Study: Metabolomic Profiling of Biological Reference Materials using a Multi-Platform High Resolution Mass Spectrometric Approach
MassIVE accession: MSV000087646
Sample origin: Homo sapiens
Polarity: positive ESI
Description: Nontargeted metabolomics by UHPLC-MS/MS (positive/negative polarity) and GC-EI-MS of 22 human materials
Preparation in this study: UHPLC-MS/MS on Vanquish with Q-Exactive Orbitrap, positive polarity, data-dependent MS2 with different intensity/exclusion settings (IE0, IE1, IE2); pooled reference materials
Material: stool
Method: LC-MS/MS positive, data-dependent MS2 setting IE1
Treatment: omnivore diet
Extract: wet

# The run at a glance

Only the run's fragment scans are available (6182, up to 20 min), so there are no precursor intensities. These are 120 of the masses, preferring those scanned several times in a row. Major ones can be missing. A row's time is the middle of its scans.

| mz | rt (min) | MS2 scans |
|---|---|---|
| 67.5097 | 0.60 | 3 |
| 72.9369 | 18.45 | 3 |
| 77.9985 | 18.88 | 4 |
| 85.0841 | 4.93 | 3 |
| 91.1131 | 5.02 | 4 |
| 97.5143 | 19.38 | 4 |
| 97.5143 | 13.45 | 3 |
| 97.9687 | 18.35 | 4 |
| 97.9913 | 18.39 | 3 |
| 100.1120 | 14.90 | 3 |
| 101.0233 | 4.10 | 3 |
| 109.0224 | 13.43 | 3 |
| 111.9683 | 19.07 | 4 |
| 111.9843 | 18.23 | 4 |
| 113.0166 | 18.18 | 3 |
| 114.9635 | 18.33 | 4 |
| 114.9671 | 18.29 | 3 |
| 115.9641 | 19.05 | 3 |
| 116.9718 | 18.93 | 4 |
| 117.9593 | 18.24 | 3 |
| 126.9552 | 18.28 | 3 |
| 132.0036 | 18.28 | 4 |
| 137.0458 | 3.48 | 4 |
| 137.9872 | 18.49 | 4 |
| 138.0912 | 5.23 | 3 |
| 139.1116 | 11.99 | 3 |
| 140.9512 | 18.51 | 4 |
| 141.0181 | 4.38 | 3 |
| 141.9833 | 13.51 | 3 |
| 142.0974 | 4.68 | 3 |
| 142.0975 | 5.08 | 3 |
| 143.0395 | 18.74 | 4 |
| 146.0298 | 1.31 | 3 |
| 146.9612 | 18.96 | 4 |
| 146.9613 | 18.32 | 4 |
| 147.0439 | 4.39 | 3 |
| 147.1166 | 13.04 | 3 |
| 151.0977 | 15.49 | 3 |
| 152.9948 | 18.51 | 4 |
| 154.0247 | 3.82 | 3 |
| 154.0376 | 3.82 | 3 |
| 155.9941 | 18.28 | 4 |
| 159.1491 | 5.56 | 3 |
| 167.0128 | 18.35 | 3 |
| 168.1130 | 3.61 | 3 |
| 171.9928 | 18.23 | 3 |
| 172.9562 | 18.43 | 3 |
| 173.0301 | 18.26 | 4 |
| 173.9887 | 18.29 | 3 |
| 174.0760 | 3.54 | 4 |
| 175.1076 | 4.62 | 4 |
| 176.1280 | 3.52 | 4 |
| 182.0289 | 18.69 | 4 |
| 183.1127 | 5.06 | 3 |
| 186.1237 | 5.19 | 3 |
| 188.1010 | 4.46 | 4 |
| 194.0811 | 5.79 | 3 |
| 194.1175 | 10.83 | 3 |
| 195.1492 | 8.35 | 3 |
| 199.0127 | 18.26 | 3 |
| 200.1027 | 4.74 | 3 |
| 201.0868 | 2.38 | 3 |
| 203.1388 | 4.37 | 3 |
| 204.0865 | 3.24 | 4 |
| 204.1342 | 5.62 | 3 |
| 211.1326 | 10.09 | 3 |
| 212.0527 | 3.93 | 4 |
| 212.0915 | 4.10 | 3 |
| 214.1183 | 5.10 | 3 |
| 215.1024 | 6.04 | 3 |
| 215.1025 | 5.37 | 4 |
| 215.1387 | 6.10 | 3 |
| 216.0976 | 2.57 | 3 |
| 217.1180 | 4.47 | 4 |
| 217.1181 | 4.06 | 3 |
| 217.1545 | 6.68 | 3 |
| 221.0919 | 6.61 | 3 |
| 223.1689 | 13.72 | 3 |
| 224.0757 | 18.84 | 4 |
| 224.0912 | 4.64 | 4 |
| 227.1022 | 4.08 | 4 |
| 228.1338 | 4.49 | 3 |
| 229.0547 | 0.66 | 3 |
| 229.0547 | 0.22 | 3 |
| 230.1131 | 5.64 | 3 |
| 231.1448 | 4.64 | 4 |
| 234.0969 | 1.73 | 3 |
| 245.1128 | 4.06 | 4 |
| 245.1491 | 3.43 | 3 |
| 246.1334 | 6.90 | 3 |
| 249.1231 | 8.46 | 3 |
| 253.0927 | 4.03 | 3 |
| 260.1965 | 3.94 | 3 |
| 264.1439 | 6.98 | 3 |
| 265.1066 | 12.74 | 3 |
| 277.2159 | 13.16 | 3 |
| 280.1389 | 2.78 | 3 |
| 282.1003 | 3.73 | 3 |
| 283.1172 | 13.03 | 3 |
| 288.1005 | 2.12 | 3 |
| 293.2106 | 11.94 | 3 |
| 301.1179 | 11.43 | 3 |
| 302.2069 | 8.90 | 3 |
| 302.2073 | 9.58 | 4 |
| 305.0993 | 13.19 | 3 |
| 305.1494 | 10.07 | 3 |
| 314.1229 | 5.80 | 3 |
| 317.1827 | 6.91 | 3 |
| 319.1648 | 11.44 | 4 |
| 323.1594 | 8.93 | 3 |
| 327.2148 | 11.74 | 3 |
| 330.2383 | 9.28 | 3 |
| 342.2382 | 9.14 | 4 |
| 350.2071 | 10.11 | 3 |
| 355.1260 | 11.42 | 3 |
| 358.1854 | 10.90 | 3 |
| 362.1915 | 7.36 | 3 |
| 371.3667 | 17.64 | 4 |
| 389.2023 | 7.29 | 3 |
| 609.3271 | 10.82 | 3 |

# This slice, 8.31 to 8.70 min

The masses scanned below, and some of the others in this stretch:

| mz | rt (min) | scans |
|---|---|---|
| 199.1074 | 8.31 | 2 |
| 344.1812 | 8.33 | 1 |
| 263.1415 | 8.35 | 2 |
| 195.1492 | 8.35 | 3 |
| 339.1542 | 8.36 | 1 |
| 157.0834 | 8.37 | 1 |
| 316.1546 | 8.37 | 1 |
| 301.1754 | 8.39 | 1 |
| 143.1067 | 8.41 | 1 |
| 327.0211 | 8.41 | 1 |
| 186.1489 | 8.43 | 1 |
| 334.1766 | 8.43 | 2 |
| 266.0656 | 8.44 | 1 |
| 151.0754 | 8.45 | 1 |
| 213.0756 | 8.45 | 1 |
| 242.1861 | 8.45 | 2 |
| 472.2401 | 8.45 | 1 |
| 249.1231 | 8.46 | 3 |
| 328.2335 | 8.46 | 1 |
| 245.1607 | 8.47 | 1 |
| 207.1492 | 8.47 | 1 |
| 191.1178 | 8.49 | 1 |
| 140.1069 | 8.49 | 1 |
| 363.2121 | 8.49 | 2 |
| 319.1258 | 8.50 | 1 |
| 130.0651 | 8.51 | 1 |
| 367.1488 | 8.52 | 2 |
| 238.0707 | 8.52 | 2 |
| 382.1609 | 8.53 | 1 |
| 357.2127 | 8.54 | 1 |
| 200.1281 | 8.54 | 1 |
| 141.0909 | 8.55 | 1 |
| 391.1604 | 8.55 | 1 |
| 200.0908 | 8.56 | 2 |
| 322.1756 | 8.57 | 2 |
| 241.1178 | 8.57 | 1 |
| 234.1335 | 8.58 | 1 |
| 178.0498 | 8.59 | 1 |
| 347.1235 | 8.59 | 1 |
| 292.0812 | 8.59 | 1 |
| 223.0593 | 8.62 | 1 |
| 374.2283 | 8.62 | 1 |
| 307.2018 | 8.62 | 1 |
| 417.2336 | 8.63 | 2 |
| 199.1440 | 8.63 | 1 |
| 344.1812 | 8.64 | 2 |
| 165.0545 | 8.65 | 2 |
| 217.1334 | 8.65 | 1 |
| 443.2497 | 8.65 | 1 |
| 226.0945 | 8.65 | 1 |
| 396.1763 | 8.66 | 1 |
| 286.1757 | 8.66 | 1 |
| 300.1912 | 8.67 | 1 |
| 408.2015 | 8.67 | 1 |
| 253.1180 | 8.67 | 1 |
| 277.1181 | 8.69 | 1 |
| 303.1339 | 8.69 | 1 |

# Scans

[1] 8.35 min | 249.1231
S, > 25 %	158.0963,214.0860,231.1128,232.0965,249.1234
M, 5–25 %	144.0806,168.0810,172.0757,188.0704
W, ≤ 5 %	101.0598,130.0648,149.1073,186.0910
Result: Composition C13H17N2O3+; not identified further.
Peaks:
- 249.1234 precursor
- 232.0965 C13H14NO3+
- 231.1128 C13H15N2O2+
- 214.0860 C13H12NO2+
- 188.0704 C11H10NO2+
- 186.0910 C12H12NO+
- 172.0757 C11H10NO+
- 168.0810 C12H10N+
- 158.0963 C11H12N+
- 149.1073 C9H13N2+
- 144.0806 C10H10N+

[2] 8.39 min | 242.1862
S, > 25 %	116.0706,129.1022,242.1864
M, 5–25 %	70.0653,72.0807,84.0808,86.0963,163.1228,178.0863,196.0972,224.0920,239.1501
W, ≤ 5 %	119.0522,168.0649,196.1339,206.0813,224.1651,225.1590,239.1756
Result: Composition C12H24N3O2+; not identified further. Class: Carboxylic acids and derivatives.
Chance of each structure:
- 9% isoleucyl-lysine, CCC(C)C(N)C(=O)NC(CCCCN)C(=O)O as [M+H-H2O]+
- 8% 3-(4-aminobutyl)-6-(2-methylpropyl)piperazine-2,5-dione, CC(C)CC1NC(=O)C(CCCCN)NC1=O as [M+H]+
- 83% none of these
Peaks:
- 242.1864 precursor
- 163.1228 C10H15N2+
- 129.1022 C6H13N2O+
- 116.0706 C5H10NO2+
- 86.0963 C5H12N+
- 84.0808 C5H10N+
- 72.0807 C4H10N+
- 70.0653 C4H8N+

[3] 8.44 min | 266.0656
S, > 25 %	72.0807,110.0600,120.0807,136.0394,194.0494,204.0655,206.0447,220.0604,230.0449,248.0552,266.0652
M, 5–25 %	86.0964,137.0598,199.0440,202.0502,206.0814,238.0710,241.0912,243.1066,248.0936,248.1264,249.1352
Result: Ion C12H12NO6+, likely [M+H]+ of C12H11NO6; structure open.
Chance of each structure for C12H11NO6 [M+H]+:
- 5% 5-[[(E)-3-carboxybut-2-enoyl]amino]-2-hydroxybenzoic acid, CC(=CC(=O)Nc1ccc(O)c(C(=O)O)c1)C(=O)O
- 4% CC(=CC(=O)O)C(=O)Nc1ccc(O)c(C(=O)O)c1
- 3% C=C(CC(=O)O)C(=O)Nc1ccc(C(=O)O)c(O)c1
- 88% none of these
Peaks:
- 266.0652 precursor
- 248.0552 C12H10NO5+
- 238.0710 C11H12NO5+
- 230.0449 C12H8NO4+
- 220.0604 C11H10NO4+
- 206.0447 C10H8NO4+
- 204.0655 C11H10NO3+
- 202.0502 C11H8NO3+
- 137.0598 C8H9O2+
- 136.0394 C7H6NO2+
- 120.0807 C8H10N+
- 110.0600 C6H8NO+

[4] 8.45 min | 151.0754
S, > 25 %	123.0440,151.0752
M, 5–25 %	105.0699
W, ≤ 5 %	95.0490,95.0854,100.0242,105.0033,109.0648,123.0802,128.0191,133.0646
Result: Composition C9H11O2+; not identified further.
Peaks:
- 151.0752 precursor
- 133.0646 C9H9O+
- 123.0802 C8H11O+
- 123.0440 C7H7O2+
- 105.0699 C8H9+
- 95.0490 C6H7O+

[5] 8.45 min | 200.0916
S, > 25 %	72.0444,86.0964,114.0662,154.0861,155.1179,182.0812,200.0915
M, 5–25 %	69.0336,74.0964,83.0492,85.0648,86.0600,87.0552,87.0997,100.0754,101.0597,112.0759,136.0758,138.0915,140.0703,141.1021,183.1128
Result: Composition C9H14NO4+; not identified further.
Peaks:
- 200.0915 precursor
- 182.0812 C9H12NO3+
- 154.0861 C8H12NO2+
- 140.0703 C7H10NO2+
- 138.0915 C8H12NO+
- 136.0758 C8H10NO+
- 112.0759 C6H10NO+
- 101.0597 C5H9O2+
- 100.0754 C5H10NO+
- 86.0964 C5H12N+
- 86.0600 C4H8NO+
- 85.0648 C5H9O+
- 83.0492 C5H7O+
- 72.0444 C3H6NO+
- 69.0336 C4H5O+

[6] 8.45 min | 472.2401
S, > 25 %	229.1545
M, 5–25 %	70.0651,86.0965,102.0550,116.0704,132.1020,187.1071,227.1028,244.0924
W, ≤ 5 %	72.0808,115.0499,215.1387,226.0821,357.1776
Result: Ion C20H34N5O8+, likely [M+H]+ of C20H33N5O8; structure open.
Peaks:
- 244.0924 C9H14N3O5+
- 229.1545 C11H21N2O3+
- 227.1028 C10H15N2O4+
- 187.1071 C8H15N2O3+
- 132.1020 C6H14NO2+
- 116.0704 C5H10NO2+
- 115.0499 C4H7N2O2+
- 102.0550 C4H8NO2+
- 86.0965 C5H12N+
- 70.0651 C4H8N+

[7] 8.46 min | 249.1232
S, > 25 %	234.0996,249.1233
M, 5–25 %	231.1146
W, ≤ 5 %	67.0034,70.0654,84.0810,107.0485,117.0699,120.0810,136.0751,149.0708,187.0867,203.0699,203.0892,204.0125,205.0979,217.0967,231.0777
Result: Best ion formula, uncertain: C13H17N2O3+.
Peaks:
- 249.1233 precursor
- 234.0996 C12H14N2O3+•
- 217.0967 C12H13N2O2+
- 205.0979 C11H13N2O2+
- 203.0699 C12H11O3+
- 187.0867 C11H11N2O+
- 149.0708 C8H9N2O+
- 136.0751 C8H10NO+
- 120.0810 C8H10N+
- 117.0699 C9H9+
- 107.0485 C7H7O+
- 84.0810 C5H10N+
- 70.0654 C4H8N+

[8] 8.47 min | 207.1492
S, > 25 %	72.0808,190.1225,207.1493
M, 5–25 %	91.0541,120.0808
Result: Ion C12H19N2O+, likely [M+H]+ of C12H18N2O; structure open. Class: Benzene and substituted derivatives.
Chance of each structure for C12H18N2O [M+H]+:
- 22% N-(4-aminobutyl)-2-phenylacetamide, NCCCCNC(=O)Cc1ccccc1 (in silico)
- 78% none of these
Peaks:
- 207.1493 precursor
- 190.1225 C12H16NO+
- 120.0808 C8H10N+
- 91.0541 C7H7+
- 72.0808 C4H10N+

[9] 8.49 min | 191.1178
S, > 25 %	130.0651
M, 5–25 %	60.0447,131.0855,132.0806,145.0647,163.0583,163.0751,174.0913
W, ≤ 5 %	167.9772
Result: Composition C11H15N2O+; not identified further. Class: Indoles and derivatives.
Peaks:
- 174.0913 C11H12NO+
- 145.0647 C10H9O+
- 132.0806 C9H10N+
- 131.0855 C10H11+
- 130.0651 C9H8N+
- 60.0447 C2H6NO+

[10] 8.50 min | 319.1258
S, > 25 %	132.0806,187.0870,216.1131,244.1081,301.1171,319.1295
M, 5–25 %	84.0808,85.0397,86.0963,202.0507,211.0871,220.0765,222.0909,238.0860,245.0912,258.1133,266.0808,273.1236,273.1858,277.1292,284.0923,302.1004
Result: Precursor loses NH3 to 302.1004. Fragments with one fitting formula: 132.0806 C9H10N+, 86.0963 C5H12N+, 85.0397 C3H5N2O+, 84.0808 C5H10N+. Possible markers: 86.0963 (leucine or isoleucine immonium), 84.0808 (lysine or pipecolate immonium). No confident formula. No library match.

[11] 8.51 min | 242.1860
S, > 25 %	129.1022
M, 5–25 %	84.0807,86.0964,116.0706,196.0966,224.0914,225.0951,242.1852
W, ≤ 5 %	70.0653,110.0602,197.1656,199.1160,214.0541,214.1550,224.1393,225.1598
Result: Composition C12H24N3O2+; not identified further. Class: Carboxylic acids and derivatives.
Chance of each structure:
- 9% isoleucyl-lysine, CCC(C)C(N)C(=O)NC(CCCCN)C(=O)O as [M+H-H2O]+
- 8% 3-(4-aminobutyl)-6-(2-methylpropyl)piperazine-2,5-dione, CC(C)CC1NC(=O)C(CCCCN)NC1=O as [M+H]+
- 83% none of these
Peaks:
- 242.1852 precursor
- 225.1598 C12H21N2O2+
- 214.1550 C10H20N3O2+
- 129.1022 C6H13N2O+
- 116.0706 C5H10NO2+
- 86.0964 C5H12N+
- 84.0807 C5H10N+

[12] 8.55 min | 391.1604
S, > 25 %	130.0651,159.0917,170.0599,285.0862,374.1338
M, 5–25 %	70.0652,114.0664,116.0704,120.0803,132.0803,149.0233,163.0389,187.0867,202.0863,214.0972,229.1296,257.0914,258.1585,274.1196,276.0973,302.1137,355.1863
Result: Likely CC(NC(=O)C(CC(=O)O)NC(=O)C(N)Cc1c[nH]c2ccccc12)C(=O)O or a close isomer (C18H22N4O6, [M+H]+). Class: Polypeptides.
Peaks:
- 374.1338 C18H20N3O6+
- 302.1137 C15H16N3O4+
- 285.0862 C15H13N2O4+
- 276.0973 C13H14N3O4+
- 257.0914 C14H13N2O3+
- 229.1296 C9H17N4O3+
- 214.0972 C12H12N3O+
- 202.0863 C12H12NO2+
- 187.0867 C11H11N2O+
- 170.0599 C11H8NO+
- 163.0389 C9H7O3+
- 159.0917 C10H11N2+
- 149.0233 C8H5O3+
- 132.0803 C9H10N+
- 130.0651 C9H8N+
- 120.0803 C8H10N+
- 116.0704 C5H10NO2+
- 114.0664 C4H8N3O+
- 70.0652 C4H8N+

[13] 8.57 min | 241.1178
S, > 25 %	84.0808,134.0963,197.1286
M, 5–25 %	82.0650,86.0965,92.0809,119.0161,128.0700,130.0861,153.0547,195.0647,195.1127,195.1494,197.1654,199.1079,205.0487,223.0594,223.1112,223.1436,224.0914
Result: Composition C11H17N2O4+; not identified further.
Peaks:
- 224.0914 C11H14NO4+
- 199.1079 C9H15N2O3+
- 197.1286 C10H17N2O2+
- 195.1127 C10H15N2O2+
- 195.0647 C10H11O4+
- 153.0547 C8H9O3+
- 134.0963 C9H12N+
- 130.0861 C6H12NO2+
- 128.0700 C6H10NO2+
- 86.0965 C5H12N+
- 84.0808 C5H10N+
- 82.0650 C5H8N+

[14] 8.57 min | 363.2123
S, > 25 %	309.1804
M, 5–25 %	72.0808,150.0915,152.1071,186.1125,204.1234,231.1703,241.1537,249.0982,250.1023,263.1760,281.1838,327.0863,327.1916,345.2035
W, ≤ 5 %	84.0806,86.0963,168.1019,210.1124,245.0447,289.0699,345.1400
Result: Ion C16H31N2O7+, likely [M+H]+ of C16H30N2O7; structure open.
Peaks:
- 327.1916 C16H27N2O5+
- 309.1804 C16H25N2O4+
- 263.1760 C15H23N2O2+
- 241.1537 C12H21N2O3+
- 231.1703 C11H23N2O3+
- 204.1234 C9H18NO4+
- 186.1125 C9H16NO3+
- 168.1019 C9H14NO2+
- 152.1071 C9H14NO+
- 150.0915 C9H12NO+
- 72.0808 C4H10N+

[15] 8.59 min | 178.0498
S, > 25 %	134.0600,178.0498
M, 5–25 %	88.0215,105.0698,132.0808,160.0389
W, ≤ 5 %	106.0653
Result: Ion C9H8NO3+, likely [M+H]+ of C9H7NO3; structure open. Class: Indoles and derivatives.
Peaks:
- 178.0498 precursor
- 160.0389 C9H6NO2+
- 134.0600 C8H8NO+

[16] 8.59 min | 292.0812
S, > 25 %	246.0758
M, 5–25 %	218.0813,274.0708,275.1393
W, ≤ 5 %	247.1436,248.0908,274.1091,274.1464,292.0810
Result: Ion C14H14NO6+, likely [M+H]+ of C14H13NO6; structure open.
Peaks:
- 292.0810 precursor
- 274.0708 C14H12NO5+
- 246.0758 C13H12NO4+
- 218.0813 C12H12NO3+

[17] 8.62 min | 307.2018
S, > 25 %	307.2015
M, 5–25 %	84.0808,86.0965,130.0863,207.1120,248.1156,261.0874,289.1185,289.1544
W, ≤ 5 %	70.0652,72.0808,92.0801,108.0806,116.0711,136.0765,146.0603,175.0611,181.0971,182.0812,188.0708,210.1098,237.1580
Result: Best ion formula, uncertain: C17H27N2O3+. This spectrum alone may not be enough to confirm it.
Peaks:
- 307.2015 precursor
- 207.1120 C11H15N2O2+
- 182.0812 C9H12NO3+
- 181.0971 C9H13N2O2+
- 146.0603 C9H8NO+
- 136.0765 C8H10NO+
- 130.0863 C6H12NO2+
- 116.0711 C5H10NO2+
- 108.0806 C7H10N+
- 86.0965 C5H12N+
- 84.0808 C5H10N+
- 72.0808 C4H10N+
- 70.0652 C4H8N+

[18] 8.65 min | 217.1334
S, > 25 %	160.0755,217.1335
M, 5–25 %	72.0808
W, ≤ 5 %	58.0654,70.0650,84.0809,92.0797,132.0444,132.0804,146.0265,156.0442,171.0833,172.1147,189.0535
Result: Ion C13H17N2O+, likely [M+H]+ of C13H16N2O; structure open.
Peaks:
- 217.1335 precursor
- 160.0755 C10H10NO+
- 132.0444 C8H6NO+
- 84.0809 C5H10N+
- 72.0808 C4H10N+
- 70.0650 C4H8N+
- 58.0654 C3H8N+

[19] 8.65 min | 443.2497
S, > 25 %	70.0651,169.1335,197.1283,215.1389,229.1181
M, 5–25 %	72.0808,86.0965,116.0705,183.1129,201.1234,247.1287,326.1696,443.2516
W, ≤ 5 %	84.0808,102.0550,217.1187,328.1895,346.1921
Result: Ion C20H35N4O7+, likely [M+H]+ of C20H34N4O7; structure open.
Peaks:
- 443.2516 precursor
- 247.1287 C10H19N2O5+
- 229.1181 C10H17N2O4+
- 217.1187 C9H17N2O4+
- 215.1389 C10H19N2O3+
- 201.1234 C9H17N2O3+
- 197.1283 C10H17N2O2+
- 183.1129 C9H15N2O2+
- 169.1335 C9H17N2O+
- 116.0705 C5H10NO2+
- 86.0965 C5H12N+
- 84.0808 C5H10N+
- 72.0808 C4H10N+
- 70.0651 C4H8N+

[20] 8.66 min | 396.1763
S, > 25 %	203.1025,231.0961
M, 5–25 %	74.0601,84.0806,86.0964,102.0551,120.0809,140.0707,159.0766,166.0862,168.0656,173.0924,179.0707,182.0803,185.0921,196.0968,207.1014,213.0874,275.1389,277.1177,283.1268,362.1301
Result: Tentatively Thr-Glu-Phe, CC(O)C(N)C(=O)NC(CCC(=O)O)C(=O)NC(Cc1ccccc1)C(=O)O or a related isomer (C18H25N3O7, [M+H]+).
Peaks:
- 277.1177 C14H17N2O4+
- 275.1389 C15H19N2O3+
- 213.0874 C9H13N2O4+
- 207.1014 C12H15O3+
- 203.1025 C8H15N2O4+
- 196.0968 C10H14NO3+
- 185.0921 C8H13N2O3+
- 182.0803 C9H12NO3+
- 179.0707 C10H11O3+
- 173.0924 C7H13N2O3+
- 168.0656 C8H10NO3+
- 166.0862 C9H12NO2+
- 159.0766 C6H11N2O3+
- 140.0707 C7H10NO2+
- 120.0809 C8H10N+
- 102.0551 C4H8NO2+
- 86.0964 C5H12N+
- 84.0806 C5H10N+
- 74.0601 C3H8NO+

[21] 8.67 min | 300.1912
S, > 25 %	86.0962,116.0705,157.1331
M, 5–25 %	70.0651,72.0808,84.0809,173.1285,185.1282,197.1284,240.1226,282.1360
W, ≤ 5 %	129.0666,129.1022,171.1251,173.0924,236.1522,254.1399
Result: Ion C14H26N3O4+, likely [M+H]+ of C14H25N3O4; structure open. Class: Carboxylic acids and derivatives.
Chance of each structure for C14H25N3O4 [M+H]+:
- 11% Ala-Ile-Pro, CCC(C)C(NC(=O)C(C)N)C(=O)N1CCCC1C(=O)O
- 9% Ala-Leu-Pro, CC(C)CC(NC(=O)C(C)N)C(=O)N1CCCC1C(=O)O
- 80% none of these
Peaks:
- 240.1226 C12H18NO4+
- 197.1284 C10H17N2O2+
- 185.1282 C9H17N2O2+
- 173.1285 C8H17N2O2+
- 157.1331 C8H17N2O+
- 116.0705 C5H10NO2+
- 86.0962 C5H12N+
- 84.0809 C5H10N+
- 72.0808 C4H10N+
- 70.0651 C4H8N+

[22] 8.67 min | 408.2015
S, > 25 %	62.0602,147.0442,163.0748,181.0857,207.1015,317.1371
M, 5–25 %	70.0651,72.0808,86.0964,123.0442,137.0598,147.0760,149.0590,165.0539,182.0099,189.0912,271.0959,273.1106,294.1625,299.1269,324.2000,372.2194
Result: Ion C21H30NO7+, likely [M+H]+ of C21H29NO7; structure open.
Peaks:
- 317.1371 C18H21O5+
- 299.1269 C18H19O4+
- 207.1015 C12H15O3+
- 189.0912 C12H13O2+
- 181.0857 C10H13O3+
- 165.0539 C9H9O3+
- 163.0748 C10H11O2+
- 149.0590 C9H9O2+
- 147.0442 C9H7O2+
- 137.0598 C8H9O2+
- 123.0442 C7H7O2+
- 86.0964 C5H12N+
- 72.0808 C4H10N+
- 70.0651 C4H8N+
- 62.0602 C2H8NO+

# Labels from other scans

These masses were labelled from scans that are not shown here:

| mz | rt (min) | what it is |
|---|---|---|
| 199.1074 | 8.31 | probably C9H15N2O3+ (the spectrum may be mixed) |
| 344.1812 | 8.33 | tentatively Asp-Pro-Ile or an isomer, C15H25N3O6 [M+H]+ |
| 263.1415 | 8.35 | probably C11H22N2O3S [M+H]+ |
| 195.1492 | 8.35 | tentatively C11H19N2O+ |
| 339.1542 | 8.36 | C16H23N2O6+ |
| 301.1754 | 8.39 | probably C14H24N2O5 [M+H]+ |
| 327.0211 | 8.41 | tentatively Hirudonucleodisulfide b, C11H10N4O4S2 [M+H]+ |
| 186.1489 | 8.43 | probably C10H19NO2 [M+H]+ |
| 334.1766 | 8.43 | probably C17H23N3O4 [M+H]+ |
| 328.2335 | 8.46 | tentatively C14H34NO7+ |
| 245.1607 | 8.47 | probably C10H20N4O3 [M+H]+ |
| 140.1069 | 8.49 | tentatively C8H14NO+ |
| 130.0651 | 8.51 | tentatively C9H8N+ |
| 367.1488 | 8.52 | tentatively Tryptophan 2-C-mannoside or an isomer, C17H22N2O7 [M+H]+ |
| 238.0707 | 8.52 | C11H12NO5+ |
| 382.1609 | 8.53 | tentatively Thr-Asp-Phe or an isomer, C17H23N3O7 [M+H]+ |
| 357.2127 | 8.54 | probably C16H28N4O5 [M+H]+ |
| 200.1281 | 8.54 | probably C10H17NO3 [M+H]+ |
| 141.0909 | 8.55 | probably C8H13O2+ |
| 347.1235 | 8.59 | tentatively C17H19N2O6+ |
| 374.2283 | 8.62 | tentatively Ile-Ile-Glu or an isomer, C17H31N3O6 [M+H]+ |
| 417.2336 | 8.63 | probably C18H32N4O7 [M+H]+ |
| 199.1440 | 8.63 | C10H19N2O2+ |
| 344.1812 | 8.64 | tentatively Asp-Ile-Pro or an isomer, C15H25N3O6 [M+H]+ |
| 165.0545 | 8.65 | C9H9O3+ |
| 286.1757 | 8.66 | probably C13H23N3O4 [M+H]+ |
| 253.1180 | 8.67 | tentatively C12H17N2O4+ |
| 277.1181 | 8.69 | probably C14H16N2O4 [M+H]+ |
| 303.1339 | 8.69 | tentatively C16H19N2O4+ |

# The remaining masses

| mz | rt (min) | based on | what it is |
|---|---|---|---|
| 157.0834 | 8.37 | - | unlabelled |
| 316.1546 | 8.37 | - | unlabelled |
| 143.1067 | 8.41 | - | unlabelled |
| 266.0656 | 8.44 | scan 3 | probably C12H11NO6 [M+H]+ |
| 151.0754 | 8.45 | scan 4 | C9H11O2+ |
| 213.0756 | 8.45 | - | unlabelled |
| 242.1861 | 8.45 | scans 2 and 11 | C12H24N3O2+ |
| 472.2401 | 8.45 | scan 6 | probably C20H33N5O8 [M+H]+ |
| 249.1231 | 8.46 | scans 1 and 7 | C13H17N2O3+ |
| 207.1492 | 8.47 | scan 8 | probably C12H18N2O [M+H]+ |
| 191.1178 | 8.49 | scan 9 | C11H15N2O+ |
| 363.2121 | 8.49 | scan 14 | probably C16H30N2O7 [M+H]+ |
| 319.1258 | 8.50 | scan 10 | unlabelled |
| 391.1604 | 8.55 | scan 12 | likely CC(NC(=O)C(CC(=O)O)NC(=O)C(N)Cc1c[nH]c2ccccc12)C(=O)O or an isomer, C18H22N4O6 [M+H]+ |
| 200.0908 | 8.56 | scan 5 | C9H14NO4+ |
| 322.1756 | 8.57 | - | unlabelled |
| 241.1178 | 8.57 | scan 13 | C11H17N2O4+ |
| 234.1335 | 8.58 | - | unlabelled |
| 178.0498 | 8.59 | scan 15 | probably C9H7NO3 [M+H]+ |
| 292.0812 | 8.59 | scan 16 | probably C14H13NO6 [M+H]+ |
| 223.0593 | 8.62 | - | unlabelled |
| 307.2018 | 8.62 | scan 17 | tentatively C17H27N2O3+ |
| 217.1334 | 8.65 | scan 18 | probably C13H16N2O [M+H]+ |
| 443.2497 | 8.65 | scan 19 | probably C20H34N4O7 [M+H]+ |
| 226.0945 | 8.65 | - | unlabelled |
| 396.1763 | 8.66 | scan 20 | tentatively Thr-Glu-Phe or an isomer, C18H25N3O7 [M+H]+ |
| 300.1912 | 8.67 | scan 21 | probably C14H25N3O4 [M+H]+ |
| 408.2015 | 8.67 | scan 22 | probably C21H29NO7 [M+H]+ |